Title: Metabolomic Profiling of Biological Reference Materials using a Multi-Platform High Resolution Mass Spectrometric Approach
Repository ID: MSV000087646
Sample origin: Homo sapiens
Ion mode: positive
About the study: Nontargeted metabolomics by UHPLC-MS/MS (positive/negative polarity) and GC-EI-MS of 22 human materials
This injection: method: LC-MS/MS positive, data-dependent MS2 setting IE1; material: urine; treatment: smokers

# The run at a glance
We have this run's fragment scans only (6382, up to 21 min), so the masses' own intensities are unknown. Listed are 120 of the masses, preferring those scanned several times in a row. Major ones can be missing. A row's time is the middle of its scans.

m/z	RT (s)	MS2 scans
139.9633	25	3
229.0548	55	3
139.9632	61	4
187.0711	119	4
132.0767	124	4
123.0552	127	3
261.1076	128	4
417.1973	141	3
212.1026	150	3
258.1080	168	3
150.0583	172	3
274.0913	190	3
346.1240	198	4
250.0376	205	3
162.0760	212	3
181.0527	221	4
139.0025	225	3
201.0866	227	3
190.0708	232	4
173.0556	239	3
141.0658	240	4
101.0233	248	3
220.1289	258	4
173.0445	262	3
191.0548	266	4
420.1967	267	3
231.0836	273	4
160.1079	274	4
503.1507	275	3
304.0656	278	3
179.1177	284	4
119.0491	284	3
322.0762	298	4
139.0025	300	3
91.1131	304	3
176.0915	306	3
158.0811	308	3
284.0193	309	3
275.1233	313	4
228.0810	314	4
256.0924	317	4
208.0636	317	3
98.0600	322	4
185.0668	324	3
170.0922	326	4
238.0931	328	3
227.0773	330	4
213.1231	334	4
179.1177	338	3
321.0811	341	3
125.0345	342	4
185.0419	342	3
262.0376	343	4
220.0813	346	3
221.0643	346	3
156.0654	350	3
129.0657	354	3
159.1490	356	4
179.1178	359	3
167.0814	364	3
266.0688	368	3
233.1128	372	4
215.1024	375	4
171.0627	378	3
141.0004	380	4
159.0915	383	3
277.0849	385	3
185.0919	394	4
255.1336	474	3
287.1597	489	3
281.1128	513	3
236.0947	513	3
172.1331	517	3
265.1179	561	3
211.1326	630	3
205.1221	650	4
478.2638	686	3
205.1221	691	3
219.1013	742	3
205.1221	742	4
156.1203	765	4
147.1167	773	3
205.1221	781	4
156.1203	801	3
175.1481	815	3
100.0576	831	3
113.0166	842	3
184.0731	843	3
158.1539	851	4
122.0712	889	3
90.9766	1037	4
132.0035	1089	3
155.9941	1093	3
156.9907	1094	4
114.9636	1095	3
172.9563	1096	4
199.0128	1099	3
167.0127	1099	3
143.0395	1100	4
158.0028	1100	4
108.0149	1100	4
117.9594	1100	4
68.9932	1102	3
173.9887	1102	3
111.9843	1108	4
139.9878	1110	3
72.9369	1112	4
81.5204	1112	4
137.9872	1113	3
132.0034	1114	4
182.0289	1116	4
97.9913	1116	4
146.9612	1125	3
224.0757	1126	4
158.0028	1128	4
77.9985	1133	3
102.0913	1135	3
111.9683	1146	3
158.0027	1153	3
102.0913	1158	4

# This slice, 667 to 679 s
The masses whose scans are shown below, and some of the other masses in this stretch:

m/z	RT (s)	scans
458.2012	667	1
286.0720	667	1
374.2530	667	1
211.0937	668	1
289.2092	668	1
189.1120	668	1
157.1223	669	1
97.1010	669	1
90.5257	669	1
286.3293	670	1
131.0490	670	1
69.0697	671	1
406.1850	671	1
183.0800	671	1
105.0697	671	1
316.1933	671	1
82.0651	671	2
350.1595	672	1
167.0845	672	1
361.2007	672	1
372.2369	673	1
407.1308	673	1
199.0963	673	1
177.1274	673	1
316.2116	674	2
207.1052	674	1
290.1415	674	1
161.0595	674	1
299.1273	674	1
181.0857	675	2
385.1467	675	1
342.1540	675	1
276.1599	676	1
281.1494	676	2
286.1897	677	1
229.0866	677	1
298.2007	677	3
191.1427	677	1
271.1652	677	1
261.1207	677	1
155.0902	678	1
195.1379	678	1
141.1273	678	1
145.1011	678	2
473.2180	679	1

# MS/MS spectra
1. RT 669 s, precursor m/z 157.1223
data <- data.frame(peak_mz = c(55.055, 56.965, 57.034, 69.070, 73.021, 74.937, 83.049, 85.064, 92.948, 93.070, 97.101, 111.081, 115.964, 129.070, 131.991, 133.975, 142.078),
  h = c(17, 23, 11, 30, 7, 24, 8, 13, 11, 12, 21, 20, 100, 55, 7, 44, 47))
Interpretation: Ion formula C9H17O2+; adduct and structure open. This ion alone may not settle the call. Some main peaks are unassigned, so the spectrum may be mixed.

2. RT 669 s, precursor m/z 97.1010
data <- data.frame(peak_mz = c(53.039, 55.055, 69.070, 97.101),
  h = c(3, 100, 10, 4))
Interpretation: Ion formula C7H13+; adduct and structure open.
Peaks: 55.055 C4H7+ loss of C3H6; 69.070 C5H9+ loss of C2H4; 97.101 C7H13+ precursor

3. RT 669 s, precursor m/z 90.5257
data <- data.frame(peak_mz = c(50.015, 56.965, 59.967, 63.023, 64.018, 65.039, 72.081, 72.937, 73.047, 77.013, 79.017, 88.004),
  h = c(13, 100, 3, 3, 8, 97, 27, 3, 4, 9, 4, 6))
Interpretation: No confident formula. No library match.

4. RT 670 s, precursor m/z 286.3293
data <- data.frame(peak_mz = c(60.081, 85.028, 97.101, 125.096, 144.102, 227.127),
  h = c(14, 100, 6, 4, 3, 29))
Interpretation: Small ions: 85.028 C4H5O2+, 60.081 C3H10N+. No confident formula. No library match.

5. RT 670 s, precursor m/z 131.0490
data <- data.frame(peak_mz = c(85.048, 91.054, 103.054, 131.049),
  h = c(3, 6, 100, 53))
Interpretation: Ion formula C9H7O+; adduct and structure open.
Peaks: 103.054 C8H7+ loss of CO; 131.049 C9H7O+ precursor

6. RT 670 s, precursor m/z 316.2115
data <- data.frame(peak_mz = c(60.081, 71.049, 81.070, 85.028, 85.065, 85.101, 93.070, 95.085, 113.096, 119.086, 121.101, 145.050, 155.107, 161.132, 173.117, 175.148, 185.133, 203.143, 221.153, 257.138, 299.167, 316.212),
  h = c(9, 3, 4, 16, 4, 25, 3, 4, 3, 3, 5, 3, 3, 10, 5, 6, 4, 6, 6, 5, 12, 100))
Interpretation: [M+H]+ of CAR 9:1;O, C16H29NO5 (rule-based lipid annotation). Only the carbons, unsaturation and extra oxygens of the chain are known.
Peaks: 60.081 C3H10N+; 71.049 C4H7O+; 81.070 C6H9+; 85.028 C4H5O2+; 85.065 C5H9O+; 85.101 C6H13+; 93.070 C7H9+; 95.085 C7H11+; 113.096 C7H13O+; 119.086 C9H11+; 121.101 C9H13+; 145.050 C6H9O4+; 155.107 C9H15O2+; 161.132 C12H17+; 173.117 C9H17O3+; 175.148 C13H19+; 185.133 C14H17+; 203.143 C14H19O+; 221.153 C14H21O2+; 257.138 C13H21O5+ loss of C3H9N; 316.212 C16H30NO5+ precursor

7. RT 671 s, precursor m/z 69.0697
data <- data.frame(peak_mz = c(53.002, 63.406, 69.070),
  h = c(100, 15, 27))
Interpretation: Ion formula C5H9+; adduct and structure open. Possibly formed in the source.

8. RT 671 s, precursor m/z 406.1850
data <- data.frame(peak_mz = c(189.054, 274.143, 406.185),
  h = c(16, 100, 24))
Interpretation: C21H28NO7+; most likely C21H27NO7 as [M+H]+. No structure assigned.
Peaks: 189.054 C11H9O3+; 274.143 C16H20NO3+; 406.185 C21H28NO7+ precursor
Ranked candidates for C21H27NO7 [M+H]+: 0.09 O=C(C=CC=Cc1ccc(OC2OCC(O)C(O)C2O)c(O)c1)N1CCCCC1 (in silico); 0.08 O=C(C=CC=Cc1ccc(O)c(OC2OCC(O)C(O)C2O)c1)N1CCCCC1 (in silico); 0.83 not listed

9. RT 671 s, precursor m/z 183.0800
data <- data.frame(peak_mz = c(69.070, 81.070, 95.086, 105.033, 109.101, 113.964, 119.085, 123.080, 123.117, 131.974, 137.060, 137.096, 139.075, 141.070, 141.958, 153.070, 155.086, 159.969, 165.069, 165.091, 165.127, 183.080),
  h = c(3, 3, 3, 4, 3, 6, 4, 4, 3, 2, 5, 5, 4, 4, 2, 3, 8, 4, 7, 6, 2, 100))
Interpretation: C13H11O+; most likely C13H10O as [M+H]+. No structure assigned.

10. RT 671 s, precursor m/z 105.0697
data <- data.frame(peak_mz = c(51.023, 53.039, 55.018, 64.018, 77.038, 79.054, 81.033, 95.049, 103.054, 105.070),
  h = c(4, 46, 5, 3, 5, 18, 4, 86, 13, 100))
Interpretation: Ion formula C8H9+; adduct and structure open.

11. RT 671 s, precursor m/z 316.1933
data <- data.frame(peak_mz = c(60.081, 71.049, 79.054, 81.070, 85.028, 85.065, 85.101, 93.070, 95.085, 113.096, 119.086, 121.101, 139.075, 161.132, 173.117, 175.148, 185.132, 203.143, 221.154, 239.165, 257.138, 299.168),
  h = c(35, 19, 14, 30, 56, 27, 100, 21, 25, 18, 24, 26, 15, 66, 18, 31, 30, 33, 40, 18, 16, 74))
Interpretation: Best ion formula, uncertain: C16H30NO3S+.
Peaks: 71.049 C4H7O+; 79.054 C6H7+; 81.070 C6H9+; 85.028 C4H5O2+; 85.065 C5H9O+; 85.101 C6H13+; 93.070 C7H9+; 95.085 C7H11+; 113.096 C7H13O+; 119.086 C9H11+; 121.101 C9H13+; 139.075 C8H11O2+; 161.132 C12H17+; 173.117 C9H17O3+; 175.148 C13H19+; 185.132 C14H17+; 203.143 C14H19O+; 221.154 C14H21O2+; 299.168 C16H27O3S+ loss of NH3

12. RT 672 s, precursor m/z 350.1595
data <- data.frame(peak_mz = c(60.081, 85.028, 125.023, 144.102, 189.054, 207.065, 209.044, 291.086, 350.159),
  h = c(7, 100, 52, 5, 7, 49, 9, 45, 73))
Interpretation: Ion formula C18H24NO6+; adduct and structure open.
Peaks: 60.081 C3H10N+; 85.028 C4H5O2+; 125.023 C6H5O3+; 144.102 C7H14NO2+; 189.054 C11H9O3+; 207.065 C11H11O4+; 209.044 C10H9O5+; 291.086 C15H15O6+ loss of C3H9N; 350.159 C18H24NO6+ precursor

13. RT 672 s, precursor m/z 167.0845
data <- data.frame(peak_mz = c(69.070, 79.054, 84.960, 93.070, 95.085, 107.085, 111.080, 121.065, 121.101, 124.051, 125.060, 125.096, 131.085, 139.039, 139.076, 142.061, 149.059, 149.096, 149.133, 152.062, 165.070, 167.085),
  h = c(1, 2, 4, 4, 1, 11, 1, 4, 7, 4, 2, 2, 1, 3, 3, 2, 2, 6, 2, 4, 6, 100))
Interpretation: Best ion formula, uncertain: C13H11+.

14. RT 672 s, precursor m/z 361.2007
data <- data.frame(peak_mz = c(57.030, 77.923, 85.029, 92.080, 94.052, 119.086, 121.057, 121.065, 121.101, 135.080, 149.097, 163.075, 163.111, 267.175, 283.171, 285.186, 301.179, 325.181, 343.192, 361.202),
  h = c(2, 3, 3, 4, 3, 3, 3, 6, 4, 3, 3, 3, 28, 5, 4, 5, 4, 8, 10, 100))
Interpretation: [M+H]+ of C21H28O5; best candidate, uncertain: CC12CCC(=O)CC1=CCC1C2C(=O)CC2(C)C1CCC2(O)C(=O)CO. Likely class: Steroids and steroid derivatives.
Peaks: 85.029 C4H5O2+; 119.086 C9H11+; 121.065 C8H9O+; 121.101 C9H13+; 135.080 C9H11O+; 163.075 C10H11O2+; 163.111 C11H15O+; 267.175 C19H23O+ loss of C2H6O4; 301.179 C19H25O3+ loss of C2H4O2; 325.181 C21H25O3+ loss of 2 H2O; 361.202 C21H29O5+ precursor
Ranked candidates for C21H28O5 [M+H]+: 0.56 CC12CCC(=O)CC1=CCC1C2C(=O)CC2(C)C1CCC2(O)C(=O)CO; 0.05 CC12CCC(=O)C=C1CCC1C2C(O)CC2(C)C1CC1OC12C(=O)CO; 0.39 not listed

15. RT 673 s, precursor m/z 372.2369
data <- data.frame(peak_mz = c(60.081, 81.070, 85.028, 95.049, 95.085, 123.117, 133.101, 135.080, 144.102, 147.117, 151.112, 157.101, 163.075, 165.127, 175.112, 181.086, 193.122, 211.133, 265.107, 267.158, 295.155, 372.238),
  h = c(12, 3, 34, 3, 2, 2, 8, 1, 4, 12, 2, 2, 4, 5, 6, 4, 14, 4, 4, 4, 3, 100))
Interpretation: acylcarnitine; CAR 12:2;O2; C19H33NO6; [M+H]+.
Peaks: 60.081 C3H10N+; 81.070 C6H9+; 85.028 C4H5O2+; 95.049 C6H7O+; 95.085 C7H11+; 123.117 C9H15+; 133.101 C10H13+; 135.080 C9H11O+; 144.102 C7H14NO2+; 147.117 C11H15+; 151.112 C10H15O+; 157.101 C12H13+; 163.075 C10H11O2+; 165.127 C11H17O+; 175.112 C12H15O+; 181.086 C10H13O3+; 193.122 C12H17O2+; 211.133 C12H19O3+; 267.158 C15H23O4+; 372.238 C19H34NO6+ precursor

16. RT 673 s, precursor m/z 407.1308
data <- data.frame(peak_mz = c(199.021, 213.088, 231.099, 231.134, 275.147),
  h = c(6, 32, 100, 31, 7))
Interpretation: C18H24NaO9+; most likely C18H24O9 as [M+Na]+. No structure assigned.
Peaks: 199.021 C6H8NaO6+; 213.088 C12H14NaO2+; 231.099 C12H16NaO3+
Ranked candidates for C18H24O9 [M+Na]+: 0.06 CCC(=O)CC(OC1OC(C(=O)O)C(O)C(O)C1O)c1ccc(OC)cc1; 0.06 CCC(=O)C(Cc1ccc(OC)cc1)OC1OC(C(=O)O)C(O)C(O)C1O; 0.88 not listed

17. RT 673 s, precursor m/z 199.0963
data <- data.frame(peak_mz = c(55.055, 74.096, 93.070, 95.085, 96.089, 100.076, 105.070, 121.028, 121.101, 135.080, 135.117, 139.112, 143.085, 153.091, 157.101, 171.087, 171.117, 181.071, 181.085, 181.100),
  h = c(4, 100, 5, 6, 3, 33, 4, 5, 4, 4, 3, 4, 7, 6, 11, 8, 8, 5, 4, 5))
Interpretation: Best ion formula, uncertain: C10H15O4+.

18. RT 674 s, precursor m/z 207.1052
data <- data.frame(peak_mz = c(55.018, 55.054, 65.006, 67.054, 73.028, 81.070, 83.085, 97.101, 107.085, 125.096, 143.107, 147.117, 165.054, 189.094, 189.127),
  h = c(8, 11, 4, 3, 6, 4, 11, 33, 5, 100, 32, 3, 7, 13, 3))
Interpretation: C9H19O3S+; most likely C9H18O3S as [M+H]+. No structure assigned.
Peaks: 55.018 C3H3O+; 55.054 C4H7+; 65.006 CH5OS+; 73.028 C3H5O2+; 81.070 C6H9+; 83.085 C6H11+; 97.101 C7H13+; 107.085 C8H11+; 125.096 C8H13O+; 143.107 C8H15O2+ loss of CH4OS; 189.094 C9H17O2S+ loss of H2O
Ranked candidates for C9H18O3S [M+H]+: 0.12 C[S+]([O-])CCCCCCCC(=O)O (in silico); 0.88 not listed

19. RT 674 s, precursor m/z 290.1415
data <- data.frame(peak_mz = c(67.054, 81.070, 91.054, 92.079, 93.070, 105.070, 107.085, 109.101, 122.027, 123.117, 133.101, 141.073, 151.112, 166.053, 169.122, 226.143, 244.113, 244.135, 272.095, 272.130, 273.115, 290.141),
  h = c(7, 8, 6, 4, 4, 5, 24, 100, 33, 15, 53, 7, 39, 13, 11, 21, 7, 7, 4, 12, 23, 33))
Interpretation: C13H24NO4S+; most likely C13H23NO4S as [M+H]+. No structure assigned. Likely class: Carboxylic acids and derivatives.
Peaks: 67.054 C5H7+; 81.070 C6H9+; 91.054 C7H7+; 93.070 C7H9+; 105.070 C8H9+; 107.085 C8H11+; 109.101 C8H13+; 122.027 C3H8NO2S+; 123.117 C9H15+; 133.101 C10H13+; 141.073 C8H13S+; 151.112 C10H15O+; 166.053 C5H12NO3S+; 169.122 C10H17O2+; 226.143 C12H20NO3+ loss of CH4OS; 273.115 C13H21O4S+ loss of NH3; 290.141 C13H24NO4S+ precursor

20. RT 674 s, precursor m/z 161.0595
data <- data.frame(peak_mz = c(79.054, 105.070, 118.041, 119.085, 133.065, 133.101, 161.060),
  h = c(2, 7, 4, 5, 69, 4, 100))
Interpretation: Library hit: 4-Methoxycinnamic acid; C10H10O3; [M+H-H2O]+; C(=O)(O)C=Cc1ccc(OC)cc1. (Phenylpropanoids and polyketides > Cinnamic acids and derivatives).
Peaks: 79.054 C6H7+ loss of C4H2O2; 105.070 C8H9+ loss of C2O2; 133.065 C9H9O+ loss of CO; 161.060 C10H9O2+ precursor

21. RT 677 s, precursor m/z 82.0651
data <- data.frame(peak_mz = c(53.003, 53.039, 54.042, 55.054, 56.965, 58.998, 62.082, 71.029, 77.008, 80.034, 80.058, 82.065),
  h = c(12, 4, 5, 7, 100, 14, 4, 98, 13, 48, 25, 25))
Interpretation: Ion formula C5H8N+; adduct and structure open. This ion alone may not settle the call. Some main peaks are unassigned, so the spectrum may be mixed.

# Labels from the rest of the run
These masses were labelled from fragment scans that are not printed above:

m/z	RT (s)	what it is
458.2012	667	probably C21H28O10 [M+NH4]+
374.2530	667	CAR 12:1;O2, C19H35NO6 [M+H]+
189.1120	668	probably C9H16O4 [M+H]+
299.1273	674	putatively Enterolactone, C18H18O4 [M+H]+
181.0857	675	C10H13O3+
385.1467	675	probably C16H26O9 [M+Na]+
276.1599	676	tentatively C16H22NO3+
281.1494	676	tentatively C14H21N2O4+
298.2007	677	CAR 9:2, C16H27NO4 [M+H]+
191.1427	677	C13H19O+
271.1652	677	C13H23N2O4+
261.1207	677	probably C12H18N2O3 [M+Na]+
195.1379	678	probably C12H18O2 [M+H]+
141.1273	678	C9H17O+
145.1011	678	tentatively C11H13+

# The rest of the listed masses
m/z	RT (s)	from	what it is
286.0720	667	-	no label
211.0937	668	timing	probably [M+Na]+ of the molecule that gives 189.1120 (C9H16O4)
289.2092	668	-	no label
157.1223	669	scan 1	probably C9H17O2+ (the spectrum may be mixed)
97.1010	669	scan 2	C7H13+
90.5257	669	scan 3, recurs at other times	no label (perhaps background, or a peak's tail)
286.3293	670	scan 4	no label
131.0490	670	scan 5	C9H7O+
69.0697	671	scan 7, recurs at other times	probably C5H9+ (perhaps background, or a peak's tail)
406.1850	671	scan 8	probably C21H27NO7 [M+H]+
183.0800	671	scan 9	probably C13H10O [M+H]+
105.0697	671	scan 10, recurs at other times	probably C8H9+ (perhaps background, or a peak's tail)
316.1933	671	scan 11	tentatively C16H30NO3S+
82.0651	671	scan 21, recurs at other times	probably C5H8N+ (the spectrum may be mixed) (perhaps background, or a peak's tail)
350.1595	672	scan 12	C18H24NO6+
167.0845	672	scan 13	tentatively C13H11+
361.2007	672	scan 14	tentatively CC12CCC(=O)CC1=CCC1C2C(=O)CC2(C)C1CCC2(O)C(=O)CO, C21H28O5 [M+H]+
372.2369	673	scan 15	CAR 12:2;O2, C19H33NO6 [M+H]+
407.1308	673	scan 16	probably C18H24O9 [M+Na]+
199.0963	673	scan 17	tentatively C10H15O4+
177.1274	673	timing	probably [M+H-H2O]+ of the molecule that gives 195.1379 (C12H18O2)
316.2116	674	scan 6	CAR 9:1;O, C16H29NO5 [M+H]+
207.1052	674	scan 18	probably C9H18O3S [M+H]+
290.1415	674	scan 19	probably C13H23NO4S [M+H]+
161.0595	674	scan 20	putatively 4-Methoxycinnamic acid, C10H10O3 [M+H-H2O]+
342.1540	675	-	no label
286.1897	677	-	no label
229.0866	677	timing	probably [M+Na]+ of the molecule that gives 207.1052 (C9H18O3S)
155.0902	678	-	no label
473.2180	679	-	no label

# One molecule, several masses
- At 668 s, 2 masses probably come from one molecule, C9H16O4: 189.1120 [M+H]+ and 211.0937 [M+Na]+.
- At 674 s, 2 masses probably come from one molecule, C9H18O3S: 207.1052 [M+H]+ and 229.0866 [M+Na]+.
- At 678 s, 2 masses probably come from one molecule, C12H18O2: 195.1379 [M+H]+ and 177.1274 [M+H-H2O]+.